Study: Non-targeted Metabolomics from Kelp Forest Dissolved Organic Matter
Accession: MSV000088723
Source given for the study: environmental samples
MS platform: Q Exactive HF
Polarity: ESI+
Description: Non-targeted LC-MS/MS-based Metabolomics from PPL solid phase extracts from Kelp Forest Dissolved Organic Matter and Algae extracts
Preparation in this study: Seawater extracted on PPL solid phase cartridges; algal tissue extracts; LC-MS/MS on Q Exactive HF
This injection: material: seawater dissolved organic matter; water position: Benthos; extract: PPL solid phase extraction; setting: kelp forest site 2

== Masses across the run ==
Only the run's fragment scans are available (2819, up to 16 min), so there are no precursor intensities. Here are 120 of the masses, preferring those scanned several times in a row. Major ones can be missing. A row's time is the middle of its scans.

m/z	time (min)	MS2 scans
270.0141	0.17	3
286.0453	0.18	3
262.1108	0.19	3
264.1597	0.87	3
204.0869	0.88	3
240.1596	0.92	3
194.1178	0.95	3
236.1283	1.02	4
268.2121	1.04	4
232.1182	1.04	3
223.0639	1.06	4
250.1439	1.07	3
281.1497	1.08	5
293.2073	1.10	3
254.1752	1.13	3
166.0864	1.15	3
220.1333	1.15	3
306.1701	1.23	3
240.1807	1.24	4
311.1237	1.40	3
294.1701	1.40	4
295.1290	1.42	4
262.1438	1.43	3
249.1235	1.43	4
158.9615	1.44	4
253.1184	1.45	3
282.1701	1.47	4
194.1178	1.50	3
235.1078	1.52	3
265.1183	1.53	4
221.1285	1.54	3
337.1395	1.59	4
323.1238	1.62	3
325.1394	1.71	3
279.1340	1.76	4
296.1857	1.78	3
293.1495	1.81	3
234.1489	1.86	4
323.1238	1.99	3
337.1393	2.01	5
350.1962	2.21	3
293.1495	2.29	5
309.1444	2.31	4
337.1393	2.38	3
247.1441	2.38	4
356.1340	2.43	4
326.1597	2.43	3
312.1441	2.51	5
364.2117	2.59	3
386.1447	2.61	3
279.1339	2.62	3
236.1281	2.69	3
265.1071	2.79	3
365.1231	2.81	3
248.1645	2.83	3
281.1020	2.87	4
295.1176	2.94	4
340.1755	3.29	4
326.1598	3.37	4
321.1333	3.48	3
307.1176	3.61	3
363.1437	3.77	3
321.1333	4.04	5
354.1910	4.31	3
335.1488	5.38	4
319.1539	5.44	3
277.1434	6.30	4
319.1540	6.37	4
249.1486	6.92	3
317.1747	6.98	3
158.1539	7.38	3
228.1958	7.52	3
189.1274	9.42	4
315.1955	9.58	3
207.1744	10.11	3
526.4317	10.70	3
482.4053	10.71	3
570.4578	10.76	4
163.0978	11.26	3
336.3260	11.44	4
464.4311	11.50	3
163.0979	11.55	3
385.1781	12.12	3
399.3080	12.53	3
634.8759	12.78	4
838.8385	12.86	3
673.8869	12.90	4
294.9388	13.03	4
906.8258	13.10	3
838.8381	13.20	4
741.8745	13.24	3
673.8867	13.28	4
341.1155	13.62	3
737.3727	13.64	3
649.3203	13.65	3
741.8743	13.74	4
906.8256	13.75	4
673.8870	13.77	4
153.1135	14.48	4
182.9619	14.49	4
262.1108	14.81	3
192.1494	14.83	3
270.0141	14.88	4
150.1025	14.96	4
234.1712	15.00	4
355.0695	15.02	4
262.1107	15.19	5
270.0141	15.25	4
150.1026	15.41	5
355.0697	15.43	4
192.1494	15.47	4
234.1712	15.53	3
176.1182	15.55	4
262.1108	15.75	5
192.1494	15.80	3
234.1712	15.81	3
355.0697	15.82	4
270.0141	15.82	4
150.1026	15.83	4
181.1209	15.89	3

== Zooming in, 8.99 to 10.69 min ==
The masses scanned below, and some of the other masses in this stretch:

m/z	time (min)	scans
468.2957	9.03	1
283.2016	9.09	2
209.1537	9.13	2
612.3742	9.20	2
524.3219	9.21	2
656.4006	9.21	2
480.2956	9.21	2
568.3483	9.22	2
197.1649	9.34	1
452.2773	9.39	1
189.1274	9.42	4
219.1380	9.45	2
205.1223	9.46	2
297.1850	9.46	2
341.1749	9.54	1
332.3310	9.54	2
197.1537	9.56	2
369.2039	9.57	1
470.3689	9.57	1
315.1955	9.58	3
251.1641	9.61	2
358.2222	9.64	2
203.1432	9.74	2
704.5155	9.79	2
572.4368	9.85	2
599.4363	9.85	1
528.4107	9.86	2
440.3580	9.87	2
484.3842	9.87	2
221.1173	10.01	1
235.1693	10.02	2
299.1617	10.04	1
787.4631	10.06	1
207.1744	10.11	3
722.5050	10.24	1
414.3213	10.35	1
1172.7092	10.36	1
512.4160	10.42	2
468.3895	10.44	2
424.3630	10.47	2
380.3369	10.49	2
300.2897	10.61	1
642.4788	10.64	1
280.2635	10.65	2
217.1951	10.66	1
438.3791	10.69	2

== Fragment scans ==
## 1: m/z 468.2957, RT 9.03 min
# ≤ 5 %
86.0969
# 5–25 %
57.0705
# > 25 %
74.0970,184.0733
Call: Tentative formulas, best first: C25H42NO7+ 0.72. Small ions: 74.0970 C4H12N+, 57.0705 C4H9+.

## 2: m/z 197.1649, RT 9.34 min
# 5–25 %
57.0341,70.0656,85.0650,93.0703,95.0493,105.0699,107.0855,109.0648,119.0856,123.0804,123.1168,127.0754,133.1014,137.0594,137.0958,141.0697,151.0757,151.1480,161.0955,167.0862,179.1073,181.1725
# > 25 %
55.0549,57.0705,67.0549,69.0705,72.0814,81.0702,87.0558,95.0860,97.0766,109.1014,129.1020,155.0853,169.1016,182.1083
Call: Tentative composition C11H21N2O+. The call may need more than this one scan.
Annotated peaks: m/z 55.0549 C4H7+; m/z 57.0341 C3H5O+; m/z 57.0705 C4H9+; m/z 67.0549 C5H7+; m/z 69.0705 C5H9+; m/z 70.0656 C4H8N+; m/z 72.0814 C4H10N+; m/z 81.0702 C6H9+; m/z 85.0650 C5H9O+; m/z 87.0558 C3H7N2O+; m/z 93.0703 C7H9+; m/z 95.0493 C6H7O+; m/z 95.0860 C7H11+; m/z 97.0766 C5H9N2+; m/z 105.0699 C8H9+; m/z 107.0855 C8H11+ (C3H10N2O lost); m/z 109.0648 C7H9O+ (C4H12N2 lost); m/z 109.1014 C8H13+ (C3H8N2O lost); m/z 119.0856 C9H11+; m/z 123.0804 C8H11O+ (C3H10N2 lost); m/z 123.1168 C9H15+ (C2H6N2O lost); m/z 129.1020 C6H13N2O+ (C5H8 lost); m/z 133.1014 C10H13+; m/z 137.0958 C9H13O+ (C2H8N2 lost)

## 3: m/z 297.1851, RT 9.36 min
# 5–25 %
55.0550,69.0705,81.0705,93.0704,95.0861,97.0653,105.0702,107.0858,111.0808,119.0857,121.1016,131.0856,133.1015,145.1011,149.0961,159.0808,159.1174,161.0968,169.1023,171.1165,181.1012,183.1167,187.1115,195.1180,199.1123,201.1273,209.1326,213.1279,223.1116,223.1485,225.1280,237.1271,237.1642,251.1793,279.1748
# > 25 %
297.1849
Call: The ion is C20H25O2+.
Annotated peaks: m/z 55.0550 C4H7+; m/z 69.0705 C5H9+; m/z 81.0705 C6H9+; m/z 93.0704 C7H9+; m/z 95.0861 C7H11+; m/z 97.0653 C6H9O+; m/z 105.0702 C8H9+; m/z 107.0858 C8H11+; m/z 111.0808 C7H11O+; m/z 119.0857 C9H11+; m/z 121.1016 C9H13+; m/z 131.0856 C10H11+; m/z 133.1015 C10H13+; m/z 145.1011 C11H13+; m/z 149.0961 C10H13O+; m/z 159.0808 C11H11O+; m/z 159.1174 C12H15+; m/z 161.0968 C11H13O+; m/z 169.1023 C13H13+; m/z 171.1165 C13H15+; m/z 181.1012 C14H13+; m/z 183.1167 C14H15+; m/z 187.1115 C13H15O+; m/z 195.1180 C15H15+; m/z 199.1123 C14H15O+ (C6H10O lost); m/z 201.1273 C14H17O+ (C6H8O lost); m/z 209.1326 C16H17+ (C4H8O2 lost); m/z 213.1279 C15H17O+ (C5H8O lost); m/z 223.1116 C16H15O+ (C4H10O lost); m/z 223.1485 C17H19+ (C3H6O2 lost); m/z 225.1280 C16H17O+ (C4H8O lost); m/z 237.1271 C17H17O+ (C3H8O lost); m/z 237.1642 C18H21+ (C2H4O2 lost); m/z 251.1793 C19H23+ (CH2O2 lost); m/z 279.1748 C20H23O+ (H2O lost); m/z 297.1849 C20H25O2+ precursor

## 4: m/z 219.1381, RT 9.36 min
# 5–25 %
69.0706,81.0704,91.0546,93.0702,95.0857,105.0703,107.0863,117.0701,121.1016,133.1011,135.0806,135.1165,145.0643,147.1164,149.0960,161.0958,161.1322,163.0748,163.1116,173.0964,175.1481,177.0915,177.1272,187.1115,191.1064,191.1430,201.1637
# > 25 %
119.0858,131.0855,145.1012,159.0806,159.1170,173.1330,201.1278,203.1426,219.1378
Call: The ion is C14H19O2+.
Annotated peaks: m/z 69.0706 C5H9+; m/z 81.0704 C6H9+; m/z 91.0546 C7H7+; m/z 93.0702 C7H9+; m/z 95.0857 C7H11+; m/z 105.0703 C8H9+; m/z 107.0863 C8H11+; m/z 117.0701 C9H9+; m/z 119.0858 C9H11+; m/z 121.1016 C9H13+ (C5H6O2 lost); m/z 131.0855 C10H11+ (C4H8O2 lost); m/z 133.1011 C10H13+ (C4H6O2 lost); m/z 135.0806 C9H11O+ (C5H8O lost); m/z 135.1165 C10H15+ (C4H4O2 lost); m/z 145.0643 C10H9O+ (C4H10O lost); m/z 145.1012 C11H13+ (C3H6O2 lost); m/z 147.1164 C11H15+ (C3H4O2 lost); m/z 149.0960 C10H13O+ (C4H6O lost); m/z 159.0806 C11H11O+ (C3H8O lost); m/z 159.1170 C12H15+ (C2H4O2 lost); m/z 161.0958 C11H13O+ (C3H6O lost); m/z 161.1322 C12H17+ (C2H2O2 lost); m/z 163.0748 C10H11O2+ (C4H8 lost); m/z 163.1116 C11H15O+ (C3H4O lost); m/z 173.0964 C12H13O+ (C2H6O lost); m/z 173.1330 C13H17+ (CH2O2 lost); m/z 175.1481 C13H19+ (CO2 lost); m/z 177.0915 C11H13O2+ (C3H6 lost); m/z 177.1272 C12H17O+ (C2H2O lost); m/z 187.1115 C13H15O+ (CH4O lost); m/z 191.1064 C12H15O2+ (C2H4 lost); m/z 191.1430 C13H19O+ (CO lost); m/z 201.1278 C14H17O+ (H2O lost); m/z 219.1378 C14H19O2+ precursor

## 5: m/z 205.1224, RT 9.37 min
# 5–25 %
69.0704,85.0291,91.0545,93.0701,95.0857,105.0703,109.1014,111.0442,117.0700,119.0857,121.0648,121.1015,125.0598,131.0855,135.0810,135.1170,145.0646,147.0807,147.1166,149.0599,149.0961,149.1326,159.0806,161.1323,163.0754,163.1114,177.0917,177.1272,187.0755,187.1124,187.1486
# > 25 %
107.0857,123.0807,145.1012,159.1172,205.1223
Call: The ion is C13H17O2+.
Annotated peaks: m/z 69.0704 C5H9+; m/z 85.0291 C4H5O2+; m/z 91.0545 C7H7+; m/z 93.0701 C7H9+; m/z 95.0857 C7H11+; m/z 105.0703 C8H9+; m/z 107.0857 C8H11+ (C5H6O2 lost); m/z 109.1014 C8H13+ (C5H4O2 lost); m/z 111.0442 C6H7O2+ (C7H10 lost); m/z 117.0700 C9H9+ (C4H8O2 lost); m/z 119.0857 C9H11+ (C4H6O2 lost); m/z 121.0648 C8H9O+ (C5H8O lost); m/z 121.1015 C9H13+ (C4H4O2 lost); m/z 123.0807 C8H11O+ (C5H6O lost); m/z 125.0598 C7H9O2+ (C6H8 lost); m/z 131.0855 C10H11+ (C3H6O2 lost); m/z 135.0810 C9H11O+ (C4H6O lost); m/z 135.1170 C10H15+ (C3H2O2 lost); m/z 145.0646 C10H9O+ (C3H8O lost); m/z 145.1012 C11H13+ (C2H4O2 lost); m/z 147.0807 C10H11O+ (C3H6O lost); m/z 147.1166 C11H15+ (C2H2O2 lost); m/z 149.0599 C9H9O2+ (C4H8 lost); m/z 149.0961 C10H13O+ (C3H4O lost); m/z 149.1326 C11H17+ (C2O2 lost); m/z 159.0806 C11H11O+ (C2H6O lost); m/z 159.1172 C12H15+ (CH2O2 lost); m/z 161.1323 C12H17+ (CO2 lost); m/z 163.0754 C10H11O2+ (C3H6 lost); m/z 163.1114 C11H15O+ (C2H2O lost); m/z 177.0917 C11H13O2+ (C2H4 lost); m/z 177.1272 C12H17O+ (CO lost); m/z 187.1124 C13H15O+ (H2O lost); m/z 205.1223 C13H17O2+ precursor

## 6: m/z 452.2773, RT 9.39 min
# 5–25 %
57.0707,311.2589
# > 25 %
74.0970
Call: Ion C21H43NO7P+, likely [M+H]+ of C21H42NO7P; structure open. Class: Glycerophospholipids.
Annotated peaks: m/z 57.0707 C4H9+; m/z 74.0970 C4H12N+; m/z 311.2589 C19H35O3+

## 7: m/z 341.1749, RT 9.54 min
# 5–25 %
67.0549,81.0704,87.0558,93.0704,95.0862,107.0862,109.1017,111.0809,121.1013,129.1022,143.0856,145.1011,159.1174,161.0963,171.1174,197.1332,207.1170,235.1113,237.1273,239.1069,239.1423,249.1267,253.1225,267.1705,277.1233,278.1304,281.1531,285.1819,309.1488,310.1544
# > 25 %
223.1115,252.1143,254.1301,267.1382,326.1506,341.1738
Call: Losses from the precursor: CH4O to 309.1488. Small ions: 171.1174 C13H15+, 159.1174 C12H15+, 145.1011 C11H13+, 143.0856 C11H11+, 129.1022 C6H13N2O+, 121.1013 C9H13+, 111.0809 C7H11O+, 109.1017 C8H13+, 107.0862 C8H11+, 95.0862 C7H11+, 93.0704 C7H9+, 87.0558 C3H7N2O+, 81.0704 C6H9+.

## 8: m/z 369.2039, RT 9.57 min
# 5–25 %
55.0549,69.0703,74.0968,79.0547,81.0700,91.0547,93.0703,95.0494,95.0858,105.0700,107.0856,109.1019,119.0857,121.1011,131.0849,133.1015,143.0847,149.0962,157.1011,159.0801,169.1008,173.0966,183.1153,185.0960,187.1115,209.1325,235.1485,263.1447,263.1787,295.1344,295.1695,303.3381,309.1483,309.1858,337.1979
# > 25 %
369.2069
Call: Tentative composition C21H30NaO4+.
Ranked candidates for C21H30O4 [M+Na]+: Corticosterone, CC12CCC(=O)C=C1CCC1C2C(O)CC2(C)C(C(=O)CO)CCC12 (0.21); Algestone, CC(=O)C1(O)C(O)CC2C3CCC4=CC(=O)CCC4(C)C3CCC21C (0.03); not listed (0.76)
Annotated peaks: m/z 55.0549 C4H7+; m/z 69.0703 C5H9+; m/z 79.0547 C6H7+; m/z 81.0700 C6H9+; m/z 91.0547 C7H7+; m/z 93.0703 C7H9+; m/z 95.0494 C6H7O+; m/z 95.0858 C7H11+; m/z 105.0700 C8H9+; m/z 107.0856 C8H11+; m/z 109.1019 C8H13+; m/z 119.0857 C9H11+; m/z 121.1011 C9H13+; m/z 131.0849 C10H11+; m/z 133.1015 C10H13+; m/z 149.0962 C10H13O+; m/z 157.1011 C12H13+; m/z 159.0801 C11H11O+; m/z 169.1008 C13H13+; m/z 173.0966 C12H13O+; m/z 185.0960 C13H13O+; m/z 187.1115 C13H15O+; m/z 209.1325 C16H17+; m/z 235.1485 C18H19+; m/z 263.1447 C19H19O+; m/z 295.1695 C20H23O2+; m/z 309.1858 C21H25O2+; m/z 369.2069 C21H30NaO4+ precursor

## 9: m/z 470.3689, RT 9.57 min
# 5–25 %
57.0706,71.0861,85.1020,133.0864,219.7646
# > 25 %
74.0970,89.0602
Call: Small ions: 133.0864 C6H13O3+, 89.0602 C4H9O2+, 74.0970 C4H12N+, 71.0861 C5H11+. Often a marker: 133.0864 (polyethylene glycol unit), 89.0602 (polyethylene glycol unit); isomers are possible.

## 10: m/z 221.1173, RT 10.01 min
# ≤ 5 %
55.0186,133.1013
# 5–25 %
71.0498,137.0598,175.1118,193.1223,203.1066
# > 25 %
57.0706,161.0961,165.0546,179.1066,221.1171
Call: Ion C13H17O3+, likely [M+H]+ of C13H16O3; structure open.
Annotated peaks: m/z 55.0186 C3H3O+; m/z 57.0706 C4H9+; m/z 71.0498 C4H7O+; m/z 133.1013 C10H13+ (C3H4O3 lost); m/z 137.0598 C8H9O2+ (C5H8O lost); m/z 161.0961 C11H13O+ (C2H4O2 lost); m/z 165.0546 C9H9O3+ (C4H8 lost); m/z 175.1118 C12H15O+ (CH2O2 lost); m/z 179.1066 C11H15O2+ (C2H2O lost); m/z 193.1223 C12H17O2+ (CO lost); m/z 203.1066 C13H15O2+ (H2O lost); m/z 221.1171 C13H17O3+ precursor

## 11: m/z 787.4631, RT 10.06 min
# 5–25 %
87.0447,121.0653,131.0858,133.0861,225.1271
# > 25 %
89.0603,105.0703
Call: Small ions: 133.0861 C6H13O3+, 131.0858 C10H11+, 121.0653 C8H9O+, 105.0703 C8H9+, 89.0603 C4H9O2+, 87.0447 C4H7O2+. Often a marker: 133.0861 (polyethylene glycol unit), 89.0603 (polyethylene glycol unit); isomers are possible.

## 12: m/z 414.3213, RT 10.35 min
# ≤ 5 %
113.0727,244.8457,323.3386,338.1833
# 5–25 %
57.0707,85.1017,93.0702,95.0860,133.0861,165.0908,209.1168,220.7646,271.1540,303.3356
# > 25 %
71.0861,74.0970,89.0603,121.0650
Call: The ion is C23H44NO5+.
Annotated peaks: m/z 57.0707 C4H9+; m/z 71.0861 C5H11+; m/z 85.1017 C6H13+; m/z 93.0702 C7H9+; m/z 95.0860 C7H11+; m/z 121.0650 C8H9O+; m/z 165.0908 C10H13O2+; m/z 209.1168 C12H17O3+; m/z 271.1540 C14H23O5+

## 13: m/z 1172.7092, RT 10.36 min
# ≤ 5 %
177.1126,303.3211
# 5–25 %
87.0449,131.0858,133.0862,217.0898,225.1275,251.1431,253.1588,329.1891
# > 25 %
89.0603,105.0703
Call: Small ions: 133.0862 C6H13O3+, 131.0858 C10H11+, 105.0703 C8H9+, 89.0603 C4H9O2+. Often a marker: 133.0862 (polyethylene glycol unit), 89.0603 (polyethylene glycol unit); isomers are possible.

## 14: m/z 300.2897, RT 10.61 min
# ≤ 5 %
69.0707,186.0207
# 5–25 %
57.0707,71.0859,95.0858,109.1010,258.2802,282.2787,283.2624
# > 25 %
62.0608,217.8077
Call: N-acylethanolamine; NAE 16:0; C18H37NO2; [M+H]+. The spectrum gives chain length, not branching or attachment site.
Annotated peaks: m/z 57.0707 C4H9+; m/z 62.0608 C2H8NO+; m/z 69.0707 C5H9+; m/z 71.0859 C5H11+; m/z 95.0858 C7H11+; m/z 109.1010 C8H13+; m/z 258.2802 C16H36NO+ (C2H2O lost)

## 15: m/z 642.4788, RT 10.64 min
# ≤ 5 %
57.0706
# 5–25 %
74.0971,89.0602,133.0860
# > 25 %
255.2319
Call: [M+NH4]+ of C32H64O11; probably CCCCCCCCCCCCCC(=O)OCCOCCOCCOCCOCCOCCOCCOCCOCCO or a near isomer. Class: Fatty Acyls.
Annotated peaks: m/z 57.0706 C4H9+; m/z 89.0602 C4H9O2+; m/z 133.0860 C6H13O3+; m/z 255.2319 C16H31O2+

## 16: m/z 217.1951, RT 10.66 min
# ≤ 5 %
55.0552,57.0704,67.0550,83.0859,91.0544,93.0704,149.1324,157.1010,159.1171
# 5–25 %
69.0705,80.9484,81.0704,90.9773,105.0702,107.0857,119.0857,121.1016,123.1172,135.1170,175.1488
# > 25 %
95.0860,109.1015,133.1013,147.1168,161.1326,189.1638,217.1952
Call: The ion is C16H25+.
Annotated peaks: m/z 55.0552 C4H7+; m/z 57.0704 C4H9+; m/z 67.0550 C5H7+; m/z 69.0705 C5H9+; m/z 81.0704 C6H9+; m/z 83.0859 C6H11+; m/z 91.0544 C7H7+; m/z 93.0704 C7H9+; m/z 95.0860 C7H11+; m/z 105.0702 C8H9+; m/z 107.0857 C8H11+; m/z 109.1015 C8H13+; m/z 119.0857 C9H11+ (C7H14 lost); m/z 121.1016 C9H13+ (C7H12 lost); m/z 123.1172 C9H15+ (C7H10 lost); m/z 133.1013 C10H13+ (C6H12 lost); m/z 135.1170 C10H15+ (C6H10 lost); m/z 147.1168 C11H15+ (C5H10 lost); m/z 149.1324 C11H17+ (C5H8 lost); m/z 159.1171 C12H15+ (C4H10 lost); m/z 161.1326 C12H17+ (C4H8 lost); m/z 175.1488 C13H19+ (C3H6 lost); m/z 189.1638 C14H21+ (C2H4 lost); m/z 217.1952 C16H25+ precursor

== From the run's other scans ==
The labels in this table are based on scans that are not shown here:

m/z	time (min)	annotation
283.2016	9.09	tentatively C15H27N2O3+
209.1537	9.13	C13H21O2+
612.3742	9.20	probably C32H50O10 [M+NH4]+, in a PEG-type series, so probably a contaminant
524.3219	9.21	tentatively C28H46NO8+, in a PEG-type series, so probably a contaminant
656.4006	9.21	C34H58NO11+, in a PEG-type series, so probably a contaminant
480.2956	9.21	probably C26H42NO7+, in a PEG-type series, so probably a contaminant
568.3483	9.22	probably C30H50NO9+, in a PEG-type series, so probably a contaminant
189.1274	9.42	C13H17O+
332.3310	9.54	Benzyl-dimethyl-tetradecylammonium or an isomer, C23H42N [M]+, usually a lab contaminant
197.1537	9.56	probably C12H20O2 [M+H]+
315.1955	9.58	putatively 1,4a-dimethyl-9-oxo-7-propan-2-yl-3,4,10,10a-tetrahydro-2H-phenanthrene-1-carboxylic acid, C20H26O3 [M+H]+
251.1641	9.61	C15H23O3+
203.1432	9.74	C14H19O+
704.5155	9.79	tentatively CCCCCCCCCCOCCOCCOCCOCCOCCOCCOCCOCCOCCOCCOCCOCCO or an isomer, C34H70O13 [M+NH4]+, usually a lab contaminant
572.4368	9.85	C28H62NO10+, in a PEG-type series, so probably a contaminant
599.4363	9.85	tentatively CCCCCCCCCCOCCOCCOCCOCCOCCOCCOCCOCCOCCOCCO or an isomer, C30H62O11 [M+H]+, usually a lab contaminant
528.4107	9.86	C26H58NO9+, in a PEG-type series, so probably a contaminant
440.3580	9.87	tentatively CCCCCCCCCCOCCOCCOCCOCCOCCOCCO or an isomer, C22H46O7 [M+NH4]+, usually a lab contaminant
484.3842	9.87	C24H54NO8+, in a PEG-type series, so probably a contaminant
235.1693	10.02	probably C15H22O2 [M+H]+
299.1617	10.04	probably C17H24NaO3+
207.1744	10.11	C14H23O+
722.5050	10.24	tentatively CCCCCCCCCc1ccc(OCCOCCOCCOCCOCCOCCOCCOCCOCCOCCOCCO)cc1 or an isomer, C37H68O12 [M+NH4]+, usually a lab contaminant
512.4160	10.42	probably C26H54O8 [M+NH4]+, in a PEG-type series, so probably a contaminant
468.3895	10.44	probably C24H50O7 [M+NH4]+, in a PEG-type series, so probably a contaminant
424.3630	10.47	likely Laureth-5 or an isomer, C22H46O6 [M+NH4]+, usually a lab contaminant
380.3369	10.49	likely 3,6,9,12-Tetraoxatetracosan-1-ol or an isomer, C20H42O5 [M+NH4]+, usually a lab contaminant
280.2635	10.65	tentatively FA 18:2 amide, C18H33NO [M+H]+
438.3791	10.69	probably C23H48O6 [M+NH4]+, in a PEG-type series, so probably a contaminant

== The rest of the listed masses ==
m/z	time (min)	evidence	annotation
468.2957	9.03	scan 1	no label
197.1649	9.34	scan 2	tentatively C11H21N2O+
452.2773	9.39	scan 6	probably C21H42NO7P [M+H]+
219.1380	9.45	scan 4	C14H19O2+
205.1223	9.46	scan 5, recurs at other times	C13H17O2+ (perhaps background, or a peak's tail)
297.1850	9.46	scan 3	C20H25O2+
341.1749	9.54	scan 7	no label
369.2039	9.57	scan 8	tentatively C21H30NaO4+
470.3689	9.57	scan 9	no label
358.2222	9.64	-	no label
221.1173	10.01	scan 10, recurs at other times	probably C13H16O3 [M+H]+ (perhaps background, or a peak's tail)
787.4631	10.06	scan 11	no label
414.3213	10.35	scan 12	C23H44NO5+, in a PEG-type series, so probably a contaminant
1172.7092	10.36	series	probably an ethoxylated polymer, in a series with steps of C2H4O
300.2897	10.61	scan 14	NAE 16:0, C18H37NO2 [M+H]+
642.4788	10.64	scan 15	likely CCCCCCCCCCCCCC(=O)OCCOCCOCCOCCOCCOCCOCCOCCOCCO or an isomer, C32H64O11 [M+NH4]+, usually a lab contaminant
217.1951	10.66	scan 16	C16H25+